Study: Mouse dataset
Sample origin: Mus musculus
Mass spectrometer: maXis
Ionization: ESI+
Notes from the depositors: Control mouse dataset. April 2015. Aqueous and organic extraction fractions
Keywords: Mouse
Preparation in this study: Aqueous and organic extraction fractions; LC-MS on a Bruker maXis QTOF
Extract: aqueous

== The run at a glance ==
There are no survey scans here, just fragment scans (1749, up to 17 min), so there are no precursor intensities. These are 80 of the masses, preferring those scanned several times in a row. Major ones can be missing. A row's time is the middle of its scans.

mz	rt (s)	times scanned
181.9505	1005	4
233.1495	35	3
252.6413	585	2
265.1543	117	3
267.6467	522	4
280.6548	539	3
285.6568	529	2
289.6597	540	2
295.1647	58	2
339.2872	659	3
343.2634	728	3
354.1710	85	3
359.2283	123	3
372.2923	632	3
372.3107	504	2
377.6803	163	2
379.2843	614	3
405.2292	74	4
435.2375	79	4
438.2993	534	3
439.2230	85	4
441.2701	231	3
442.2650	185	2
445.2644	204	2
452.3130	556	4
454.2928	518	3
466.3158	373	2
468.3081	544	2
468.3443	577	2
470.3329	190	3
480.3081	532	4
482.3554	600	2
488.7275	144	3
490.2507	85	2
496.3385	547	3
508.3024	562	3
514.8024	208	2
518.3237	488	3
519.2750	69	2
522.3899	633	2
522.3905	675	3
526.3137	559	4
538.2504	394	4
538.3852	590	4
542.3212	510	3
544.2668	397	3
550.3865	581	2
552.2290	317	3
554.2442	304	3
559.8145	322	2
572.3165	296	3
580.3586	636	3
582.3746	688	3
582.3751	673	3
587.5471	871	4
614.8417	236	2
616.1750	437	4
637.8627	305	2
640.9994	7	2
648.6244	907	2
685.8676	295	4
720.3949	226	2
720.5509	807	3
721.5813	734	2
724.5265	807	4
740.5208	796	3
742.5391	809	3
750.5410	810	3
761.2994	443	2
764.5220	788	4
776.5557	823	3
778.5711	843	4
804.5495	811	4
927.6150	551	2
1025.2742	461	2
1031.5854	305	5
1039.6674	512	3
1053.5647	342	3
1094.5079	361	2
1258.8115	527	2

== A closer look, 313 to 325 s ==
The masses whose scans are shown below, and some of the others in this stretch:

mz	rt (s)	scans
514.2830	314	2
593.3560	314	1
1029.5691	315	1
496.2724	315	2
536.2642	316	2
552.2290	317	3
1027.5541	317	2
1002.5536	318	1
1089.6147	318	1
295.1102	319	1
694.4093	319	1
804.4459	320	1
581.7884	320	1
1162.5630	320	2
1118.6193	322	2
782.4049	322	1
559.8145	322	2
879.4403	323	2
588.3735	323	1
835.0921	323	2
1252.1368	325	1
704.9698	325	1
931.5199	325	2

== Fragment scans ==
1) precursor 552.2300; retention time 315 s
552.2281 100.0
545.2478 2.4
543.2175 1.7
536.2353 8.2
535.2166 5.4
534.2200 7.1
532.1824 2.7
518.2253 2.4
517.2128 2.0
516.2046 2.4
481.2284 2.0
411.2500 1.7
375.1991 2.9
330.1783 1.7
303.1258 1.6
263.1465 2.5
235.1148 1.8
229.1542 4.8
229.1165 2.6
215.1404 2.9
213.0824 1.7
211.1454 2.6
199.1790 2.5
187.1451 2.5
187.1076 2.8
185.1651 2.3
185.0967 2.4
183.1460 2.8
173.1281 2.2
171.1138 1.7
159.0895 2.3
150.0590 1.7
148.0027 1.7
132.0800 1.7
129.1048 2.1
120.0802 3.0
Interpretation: Tentative composition C24H34N5O10+. This spectrum alone may not be enough to confirm it.
Candidates for C24H33N5O10 [M+H]+, with the chance of each:
- CC(NC(=O)C(N)CC(=O)O)C(=O)NC(Cc1ccc(O)cc1)C(=O)N1CCCC1C(=O)NC(CO)C(=O)O, p=0.29
- not listed, p=0.71
Peak assignments:
- 132.0800 C9H10N+
- 173.1281 C8H17N2O2+
- 185.0967 C13H13O+
- 185.1651 C10H21N2O+
- 187.1076 C8H15N2O3+
- 213.0824 C4H13N4O6+
- 215.1404 C13H17N3+•
- 229.1542 C11H21N2O3+
- 481.2284 C22H33N4O8+ loss of C2HNO2
- 516.2046 C24H30N5O8+ loss of 2 H2O
- 517.2128 C24H31N5O8+•
- 534.2200 C24H32N5O9+ loss of H2O
- 552.2281 C24H34N5O10+ precursor

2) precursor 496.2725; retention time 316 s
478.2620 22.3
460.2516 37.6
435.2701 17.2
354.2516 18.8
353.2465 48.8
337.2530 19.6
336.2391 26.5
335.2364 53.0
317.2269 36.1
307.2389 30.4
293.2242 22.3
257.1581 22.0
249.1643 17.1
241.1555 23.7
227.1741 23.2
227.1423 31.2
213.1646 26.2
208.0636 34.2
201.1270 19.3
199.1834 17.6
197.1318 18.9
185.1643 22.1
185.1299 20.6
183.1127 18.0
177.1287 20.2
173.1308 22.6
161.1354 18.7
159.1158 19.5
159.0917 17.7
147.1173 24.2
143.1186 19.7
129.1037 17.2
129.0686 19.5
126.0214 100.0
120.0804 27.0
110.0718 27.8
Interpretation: Composition C26H42NO6S+; not identified further.
Peak assignments:
- 126.0214 C2H8NO3S+
- 129.0686 C10H9+
- 147.1173 C11H15+
- 159.1158 C12H15+
- 161.1354 C9H21S+
- 197.1318 C15H17+
- 201.1270 C14H17O+
- 208.0636 C7H14NO4S+
- 213.1646 C16H21+
- 227.1423 C16H19O+
- 249.1643 C19H21+
- 293.2242 C22H29+
- 317.2269 C24H29+
- 335.2364 C24H31O+
- 337.2530 C24H33O+
- 353.2465 C24H33O2+
- 460.2516 C26H38NO4S+ loss of 2 H2O
- 478.2620 C26H40NO5S+ loss of H2O

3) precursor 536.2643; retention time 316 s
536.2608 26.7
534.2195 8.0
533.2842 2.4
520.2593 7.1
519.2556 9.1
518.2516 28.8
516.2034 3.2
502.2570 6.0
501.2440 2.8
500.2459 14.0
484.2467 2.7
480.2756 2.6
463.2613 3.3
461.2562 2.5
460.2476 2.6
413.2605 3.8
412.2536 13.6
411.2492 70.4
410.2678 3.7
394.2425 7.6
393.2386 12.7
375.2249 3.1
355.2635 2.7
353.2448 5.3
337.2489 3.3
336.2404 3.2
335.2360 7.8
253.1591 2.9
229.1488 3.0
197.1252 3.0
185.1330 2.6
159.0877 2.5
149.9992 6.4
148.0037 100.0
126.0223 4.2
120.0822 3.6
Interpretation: C26H43NO7S, [M+Na]+: CC(CCC(=O)NCCS(=O)(=O)O)C1CCC2C3C(O)CC4CC(=O)CCC4(C)C3CC(O)C12C or an isomer (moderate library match).
Peak assignments:
- 126.0223 C2H8NO3S+
- 148.0037 C2H7NNaO3S+
- 394.2425 C22H36NO3S+
- 411.2492 C24H36NaO4+
- 518.2516 C26H41NNaO6S+ loss of H2O
- 536.2608 C26H43NNaO7S+ precursor

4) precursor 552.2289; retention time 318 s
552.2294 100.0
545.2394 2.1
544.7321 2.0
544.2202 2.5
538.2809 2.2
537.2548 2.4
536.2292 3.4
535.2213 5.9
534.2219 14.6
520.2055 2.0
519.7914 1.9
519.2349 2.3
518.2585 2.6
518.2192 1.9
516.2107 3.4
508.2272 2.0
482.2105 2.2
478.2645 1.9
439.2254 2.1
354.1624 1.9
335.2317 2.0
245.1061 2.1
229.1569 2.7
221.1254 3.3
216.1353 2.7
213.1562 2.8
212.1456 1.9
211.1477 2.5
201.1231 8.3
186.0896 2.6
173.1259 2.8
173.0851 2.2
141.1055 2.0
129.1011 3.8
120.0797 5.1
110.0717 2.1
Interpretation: Tentative composition C24H34N5O10+. This spectrum alone may not be enough to confirm it.

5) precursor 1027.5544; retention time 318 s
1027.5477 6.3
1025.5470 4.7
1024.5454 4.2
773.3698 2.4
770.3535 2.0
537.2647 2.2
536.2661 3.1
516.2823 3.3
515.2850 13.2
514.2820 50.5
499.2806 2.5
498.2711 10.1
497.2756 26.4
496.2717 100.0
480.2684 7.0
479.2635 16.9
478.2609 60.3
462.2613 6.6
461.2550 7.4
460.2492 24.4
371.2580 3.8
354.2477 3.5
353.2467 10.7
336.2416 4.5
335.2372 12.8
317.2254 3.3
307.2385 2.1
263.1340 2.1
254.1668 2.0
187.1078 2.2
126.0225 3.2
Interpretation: Elutes with scan 3, and together they fit one molecule, C26H43NO7S, as [M+Na]+ there and [2M+H]+ here. So this ion is probably C52H87N2O14S2+.
Peak assignments:
- 462.2613 C29H36NO4+
- 1027.5477 C52H87N2O14S2+ precursor

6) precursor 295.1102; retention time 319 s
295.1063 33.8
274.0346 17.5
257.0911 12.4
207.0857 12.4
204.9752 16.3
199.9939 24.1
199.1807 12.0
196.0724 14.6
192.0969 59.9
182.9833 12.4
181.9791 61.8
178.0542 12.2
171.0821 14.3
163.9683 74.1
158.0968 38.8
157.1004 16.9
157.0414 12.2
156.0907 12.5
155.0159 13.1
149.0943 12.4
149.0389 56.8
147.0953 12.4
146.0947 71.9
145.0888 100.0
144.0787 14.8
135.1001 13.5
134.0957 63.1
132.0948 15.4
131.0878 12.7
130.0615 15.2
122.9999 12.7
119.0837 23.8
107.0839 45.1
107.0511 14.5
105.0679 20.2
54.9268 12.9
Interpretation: Tentative composition C14H19N2O3S+. This scan alone may not settle the call.

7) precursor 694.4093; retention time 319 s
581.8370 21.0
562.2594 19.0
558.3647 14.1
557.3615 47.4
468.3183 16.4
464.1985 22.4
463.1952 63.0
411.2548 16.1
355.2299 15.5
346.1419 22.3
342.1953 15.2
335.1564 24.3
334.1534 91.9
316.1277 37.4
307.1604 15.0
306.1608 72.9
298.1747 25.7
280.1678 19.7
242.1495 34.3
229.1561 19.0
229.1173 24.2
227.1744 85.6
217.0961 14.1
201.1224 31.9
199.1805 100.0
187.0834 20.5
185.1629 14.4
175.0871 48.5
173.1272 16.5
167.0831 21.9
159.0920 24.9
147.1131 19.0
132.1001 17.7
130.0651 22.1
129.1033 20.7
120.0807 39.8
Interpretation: Fragments with one fitting formula: 130.0651 C9H8N+. Possible markers: 130.0651 (indole methylene).

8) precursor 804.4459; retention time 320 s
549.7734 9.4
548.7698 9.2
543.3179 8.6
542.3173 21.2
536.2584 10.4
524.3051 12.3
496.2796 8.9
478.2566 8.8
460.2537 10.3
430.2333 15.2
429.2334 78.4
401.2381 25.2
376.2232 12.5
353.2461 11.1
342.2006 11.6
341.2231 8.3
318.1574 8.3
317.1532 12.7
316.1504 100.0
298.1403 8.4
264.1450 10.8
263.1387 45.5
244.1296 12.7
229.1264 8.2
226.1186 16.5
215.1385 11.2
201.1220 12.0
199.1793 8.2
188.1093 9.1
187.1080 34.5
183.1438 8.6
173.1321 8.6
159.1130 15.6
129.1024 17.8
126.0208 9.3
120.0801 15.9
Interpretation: Fragments with one fitting formula: 173.1321 C13H17+.

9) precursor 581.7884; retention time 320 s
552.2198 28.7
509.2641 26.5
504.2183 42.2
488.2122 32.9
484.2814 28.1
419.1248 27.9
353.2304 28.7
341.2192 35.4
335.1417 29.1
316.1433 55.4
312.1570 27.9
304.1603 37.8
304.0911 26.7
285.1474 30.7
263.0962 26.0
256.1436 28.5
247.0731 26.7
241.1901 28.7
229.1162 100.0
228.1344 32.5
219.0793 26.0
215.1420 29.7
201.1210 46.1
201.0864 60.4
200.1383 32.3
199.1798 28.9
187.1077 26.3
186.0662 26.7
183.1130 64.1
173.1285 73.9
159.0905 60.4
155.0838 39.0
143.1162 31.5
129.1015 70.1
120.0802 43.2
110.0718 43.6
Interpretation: Fragments with one fitting formula: 159.0905 C10H11N2+. Possible markers: 159.0905 (tryptophan immonium).

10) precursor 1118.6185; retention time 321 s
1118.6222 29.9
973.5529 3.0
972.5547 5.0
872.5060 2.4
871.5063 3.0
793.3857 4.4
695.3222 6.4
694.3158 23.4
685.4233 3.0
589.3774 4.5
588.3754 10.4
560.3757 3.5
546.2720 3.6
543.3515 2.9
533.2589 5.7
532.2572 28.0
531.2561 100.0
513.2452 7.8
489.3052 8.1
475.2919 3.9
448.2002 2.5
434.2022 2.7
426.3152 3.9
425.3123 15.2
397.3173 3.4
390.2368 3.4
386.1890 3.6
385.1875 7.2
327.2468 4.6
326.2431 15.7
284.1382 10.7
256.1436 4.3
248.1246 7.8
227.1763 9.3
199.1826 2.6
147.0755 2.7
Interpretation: Tentative composition C56H84N11O13+. Some main peaks are unassigned, so the spectrum may be mixed.

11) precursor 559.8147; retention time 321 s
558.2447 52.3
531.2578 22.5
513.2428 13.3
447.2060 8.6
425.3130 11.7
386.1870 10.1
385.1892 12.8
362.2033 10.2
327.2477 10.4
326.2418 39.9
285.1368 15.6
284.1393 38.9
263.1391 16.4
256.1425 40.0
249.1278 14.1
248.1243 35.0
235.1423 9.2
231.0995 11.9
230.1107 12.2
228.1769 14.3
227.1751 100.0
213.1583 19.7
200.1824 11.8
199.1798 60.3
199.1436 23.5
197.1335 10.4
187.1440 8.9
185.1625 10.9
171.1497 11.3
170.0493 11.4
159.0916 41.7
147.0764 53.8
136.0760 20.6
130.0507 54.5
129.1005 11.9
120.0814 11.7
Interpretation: Fragments with one fitting formula: 171.1497 C9H19N2O+, 136.0760 C8H10NO+. Possible markers: 136.0760 (tyrosine immonium).

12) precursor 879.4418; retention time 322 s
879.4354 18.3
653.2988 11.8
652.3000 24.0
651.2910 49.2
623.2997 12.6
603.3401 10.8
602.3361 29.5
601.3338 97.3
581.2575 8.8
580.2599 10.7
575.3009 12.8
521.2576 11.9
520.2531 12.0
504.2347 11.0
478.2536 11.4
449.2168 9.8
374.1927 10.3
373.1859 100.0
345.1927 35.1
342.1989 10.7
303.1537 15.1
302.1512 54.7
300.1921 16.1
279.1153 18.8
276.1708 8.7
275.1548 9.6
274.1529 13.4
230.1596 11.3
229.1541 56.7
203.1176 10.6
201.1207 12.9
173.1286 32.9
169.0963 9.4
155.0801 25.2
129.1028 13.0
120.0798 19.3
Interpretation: No annotation.

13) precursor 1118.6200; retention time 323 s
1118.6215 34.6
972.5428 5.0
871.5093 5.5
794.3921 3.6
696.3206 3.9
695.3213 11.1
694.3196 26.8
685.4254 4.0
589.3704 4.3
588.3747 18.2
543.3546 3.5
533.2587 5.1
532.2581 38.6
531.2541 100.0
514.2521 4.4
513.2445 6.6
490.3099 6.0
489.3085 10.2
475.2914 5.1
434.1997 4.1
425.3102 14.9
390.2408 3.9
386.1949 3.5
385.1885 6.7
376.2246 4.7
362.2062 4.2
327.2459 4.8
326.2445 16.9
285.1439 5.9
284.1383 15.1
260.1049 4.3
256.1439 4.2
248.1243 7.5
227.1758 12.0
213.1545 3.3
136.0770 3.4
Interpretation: Tentative composition C56H84N11O13+. Some main peaks are unassigned, so the spectrum may be mixed.

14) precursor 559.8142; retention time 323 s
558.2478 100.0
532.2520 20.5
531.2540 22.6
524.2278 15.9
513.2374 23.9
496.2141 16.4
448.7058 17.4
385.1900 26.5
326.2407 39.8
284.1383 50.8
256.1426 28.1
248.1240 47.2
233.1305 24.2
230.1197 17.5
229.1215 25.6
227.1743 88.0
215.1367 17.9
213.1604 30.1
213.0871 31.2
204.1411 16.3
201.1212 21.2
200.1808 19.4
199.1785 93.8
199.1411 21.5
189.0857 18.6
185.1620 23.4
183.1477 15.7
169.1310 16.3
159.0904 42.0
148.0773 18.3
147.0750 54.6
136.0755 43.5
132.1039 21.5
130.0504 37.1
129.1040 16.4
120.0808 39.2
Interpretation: Fragments with one fitting formula: 130.0504 C5H8NO3+.

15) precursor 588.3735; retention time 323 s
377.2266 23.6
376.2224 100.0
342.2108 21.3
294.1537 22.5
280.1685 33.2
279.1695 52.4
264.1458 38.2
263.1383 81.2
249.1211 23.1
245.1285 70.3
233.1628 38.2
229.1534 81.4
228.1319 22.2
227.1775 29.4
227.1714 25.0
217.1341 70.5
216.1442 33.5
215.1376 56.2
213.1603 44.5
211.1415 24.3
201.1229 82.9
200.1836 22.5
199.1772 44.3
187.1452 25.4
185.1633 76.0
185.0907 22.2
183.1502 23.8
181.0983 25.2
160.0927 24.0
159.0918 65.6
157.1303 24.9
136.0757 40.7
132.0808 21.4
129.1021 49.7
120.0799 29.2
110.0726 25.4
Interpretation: Tentative composition C31H50N5O6+.
Peak assignments:
- 132.0808 C9H10N+
- 136.0757 C8H10NO+
- 159.0918 C10H11N2+
- 185.0907 C8H13N2O3+
- 201.1229 C9H17N2O3+
- 211.1415 C9H17N5O+•
- 213.1603 C11H21N2O2+
- 215.1376 C10H19N2O3+
- 216.1442 C8H18N5O2+
- 217.1341 C13H17N2O+
- 227.1775 C17H23+
- 229.1534 C11H21N2O3+
- 245.1285 C14H17N2O2+
- 263.1383 C14H19N2O3+
- 264.1458 C12H18N5O2+
- 279.1695 C15H23N2O3+
- 280.1685 C19H22NO+
- 294.1537 C13H20N5O3+
- 342.2108 C15H28N5O4+
- 376.2224 C20H30N3O4+

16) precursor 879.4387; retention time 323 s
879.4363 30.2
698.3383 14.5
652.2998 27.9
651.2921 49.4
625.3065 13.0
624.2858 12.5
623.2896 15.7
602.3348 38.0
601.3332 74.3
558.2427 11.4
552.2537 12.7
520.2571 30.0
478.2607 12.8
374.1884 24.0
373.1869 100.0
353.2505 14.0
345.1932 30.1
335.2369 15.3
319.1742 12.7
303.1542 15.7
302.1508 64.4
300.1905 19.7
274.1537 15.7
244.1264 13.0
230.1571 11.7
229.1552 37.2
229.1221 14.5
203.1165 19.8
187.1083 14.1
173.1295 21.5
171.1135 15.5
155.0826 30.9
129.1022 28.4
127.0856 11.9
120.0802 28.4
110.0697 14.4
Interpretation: Not annotated.

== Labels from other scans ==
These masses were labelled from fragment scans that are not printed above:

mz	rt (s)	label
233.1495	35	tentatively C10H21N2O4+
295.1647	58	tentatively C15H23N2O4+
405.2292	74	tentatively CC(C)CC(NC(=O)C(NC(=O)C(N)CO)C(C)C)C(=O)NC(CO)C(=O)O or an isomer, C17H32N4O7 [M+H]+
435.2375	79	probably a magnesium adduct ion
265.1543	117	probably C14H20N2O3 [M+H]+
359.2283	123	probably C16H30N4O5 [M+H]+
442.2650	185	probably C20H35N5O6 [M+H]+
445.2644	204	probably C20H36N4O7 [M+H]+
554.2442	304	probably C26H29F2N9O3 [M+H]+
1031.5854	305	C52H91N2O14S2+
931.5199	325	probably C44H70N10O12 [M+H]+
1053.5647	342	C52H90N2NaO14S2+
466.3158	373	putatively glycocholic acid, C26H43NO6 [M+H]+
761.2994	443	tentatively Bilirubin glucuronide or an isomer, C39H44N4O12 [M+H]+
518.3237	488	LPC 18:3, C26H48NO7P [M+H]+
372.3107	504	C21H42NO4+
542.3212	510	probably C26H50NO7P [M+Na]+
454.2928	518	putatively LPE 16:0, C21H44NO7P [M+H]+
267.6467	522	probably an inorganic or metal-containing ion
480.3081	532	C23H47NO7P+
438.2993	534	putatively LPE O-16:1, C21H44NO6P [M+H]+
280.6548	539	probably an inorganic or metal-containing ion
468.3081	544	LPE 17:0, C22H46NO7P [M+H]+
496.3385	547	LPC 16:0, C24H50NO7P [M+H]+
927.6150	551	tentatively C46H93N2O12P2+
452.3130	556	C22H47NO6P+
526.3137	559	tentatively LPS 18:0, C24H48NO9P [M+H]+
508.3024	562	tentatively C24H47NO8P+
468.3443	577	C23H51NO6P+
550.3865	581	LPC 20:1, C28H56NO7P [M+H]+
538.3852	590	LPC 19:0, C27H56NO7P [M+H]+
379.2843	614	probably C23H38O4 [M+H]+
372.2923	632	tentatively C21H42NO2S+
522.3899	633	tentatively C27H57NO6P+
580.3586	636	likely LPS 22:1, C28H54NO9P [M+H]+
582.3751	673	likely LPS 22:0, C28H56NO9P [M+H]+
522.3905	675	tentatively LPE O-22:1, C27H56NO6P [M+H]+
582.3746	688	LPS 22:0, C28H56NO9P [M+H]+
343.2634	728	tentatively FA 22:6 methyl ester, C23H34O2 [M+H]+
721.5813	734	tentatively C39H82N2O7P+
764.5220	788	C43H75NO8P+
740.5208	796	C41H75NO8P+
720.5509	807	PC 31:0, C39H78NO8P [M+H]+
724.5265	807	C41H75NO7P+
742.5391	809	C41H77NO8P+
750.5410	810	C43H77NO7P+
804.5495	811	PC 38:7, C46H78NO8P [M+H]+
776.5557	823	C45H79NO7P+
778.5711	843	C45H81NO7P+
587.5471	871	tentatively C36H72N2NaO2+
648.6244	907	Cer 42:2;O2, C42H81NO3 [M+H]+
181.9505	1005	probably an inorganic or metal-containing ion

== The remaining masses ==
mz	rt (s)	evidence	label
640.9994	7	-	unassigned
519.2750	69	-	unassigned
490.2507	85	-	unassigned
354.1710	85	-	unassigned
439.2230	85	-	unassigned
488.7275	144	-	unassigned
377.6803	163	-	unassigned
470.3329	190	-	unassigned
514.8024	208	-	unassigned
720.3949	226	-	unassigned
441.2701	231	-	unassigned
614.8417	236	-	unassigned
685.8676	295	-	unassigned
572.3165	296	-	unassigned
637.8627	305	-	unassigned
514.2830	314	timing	probably [M+H]+ of the molecule that gives 536.2642 (C26H43NO7S)
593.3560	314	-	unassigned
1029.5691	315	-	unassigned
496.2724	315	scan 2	C26H42NO6S+
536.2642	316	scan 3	tentatively CC(CCC(=O)NCCS(=O)(=O)O)C1CCC2C3C(O)CC4CC(=O)CCC4(C)C3CC(O)C12C or an isomer, C26H43NO7S [M+Na]+
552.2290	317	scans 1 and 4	tentatively C24H34N5O10+
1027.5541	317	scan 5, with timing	probably [2M+H]+ of the molecule that gives 536.2642 (C26H43NO7S)
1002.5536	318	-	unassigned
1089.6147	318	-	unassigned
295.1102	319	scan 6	tentatively C14H19N2O3S+
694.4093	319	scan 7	unassigned
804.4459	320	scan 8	unassigned
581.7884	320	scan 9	unassigned
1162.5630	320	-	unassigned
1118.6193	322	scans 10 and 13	tentatively C56H84N11O13+ (the spectrum may be mixed)
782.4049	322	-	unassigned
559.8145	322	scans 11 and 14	unassigned
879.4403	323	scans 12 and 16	unassigned
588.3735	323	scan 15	tentatively C31H50N5O6+
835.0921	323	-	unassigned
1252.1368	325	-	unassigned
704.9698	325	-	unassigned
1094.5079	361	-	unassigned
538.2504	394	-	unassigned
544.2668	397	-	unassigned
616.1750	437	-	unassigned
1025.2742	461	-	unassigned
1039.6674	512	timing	probably [2M+H]+ of the molecule that gives 542.3212 (C26H50NO7P)
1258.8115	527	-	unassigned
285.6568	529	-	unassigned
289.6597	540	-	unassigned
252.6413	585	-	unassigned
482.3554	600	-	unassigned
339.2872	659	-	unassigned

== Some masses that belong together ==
- At 316 s, 3 masses probably come from one molecule, tentatively CC(CCC(=O)NCCS(=O)(=O)O)C1CCC2C3C(O)CC4CC(=O)CCC4(C)C3CC(O)C12C or an isomer (C26H43NO7S): 536.2642 [M+Na]+, 514.2830 [M+H]+ and 1027.5541 [2M+H]+.
- At 510 s, 2 masses probably come from one molecule, C26H50NO7P: 542.3212 [M+Na]+ and 1039.6674 [2M+H]+.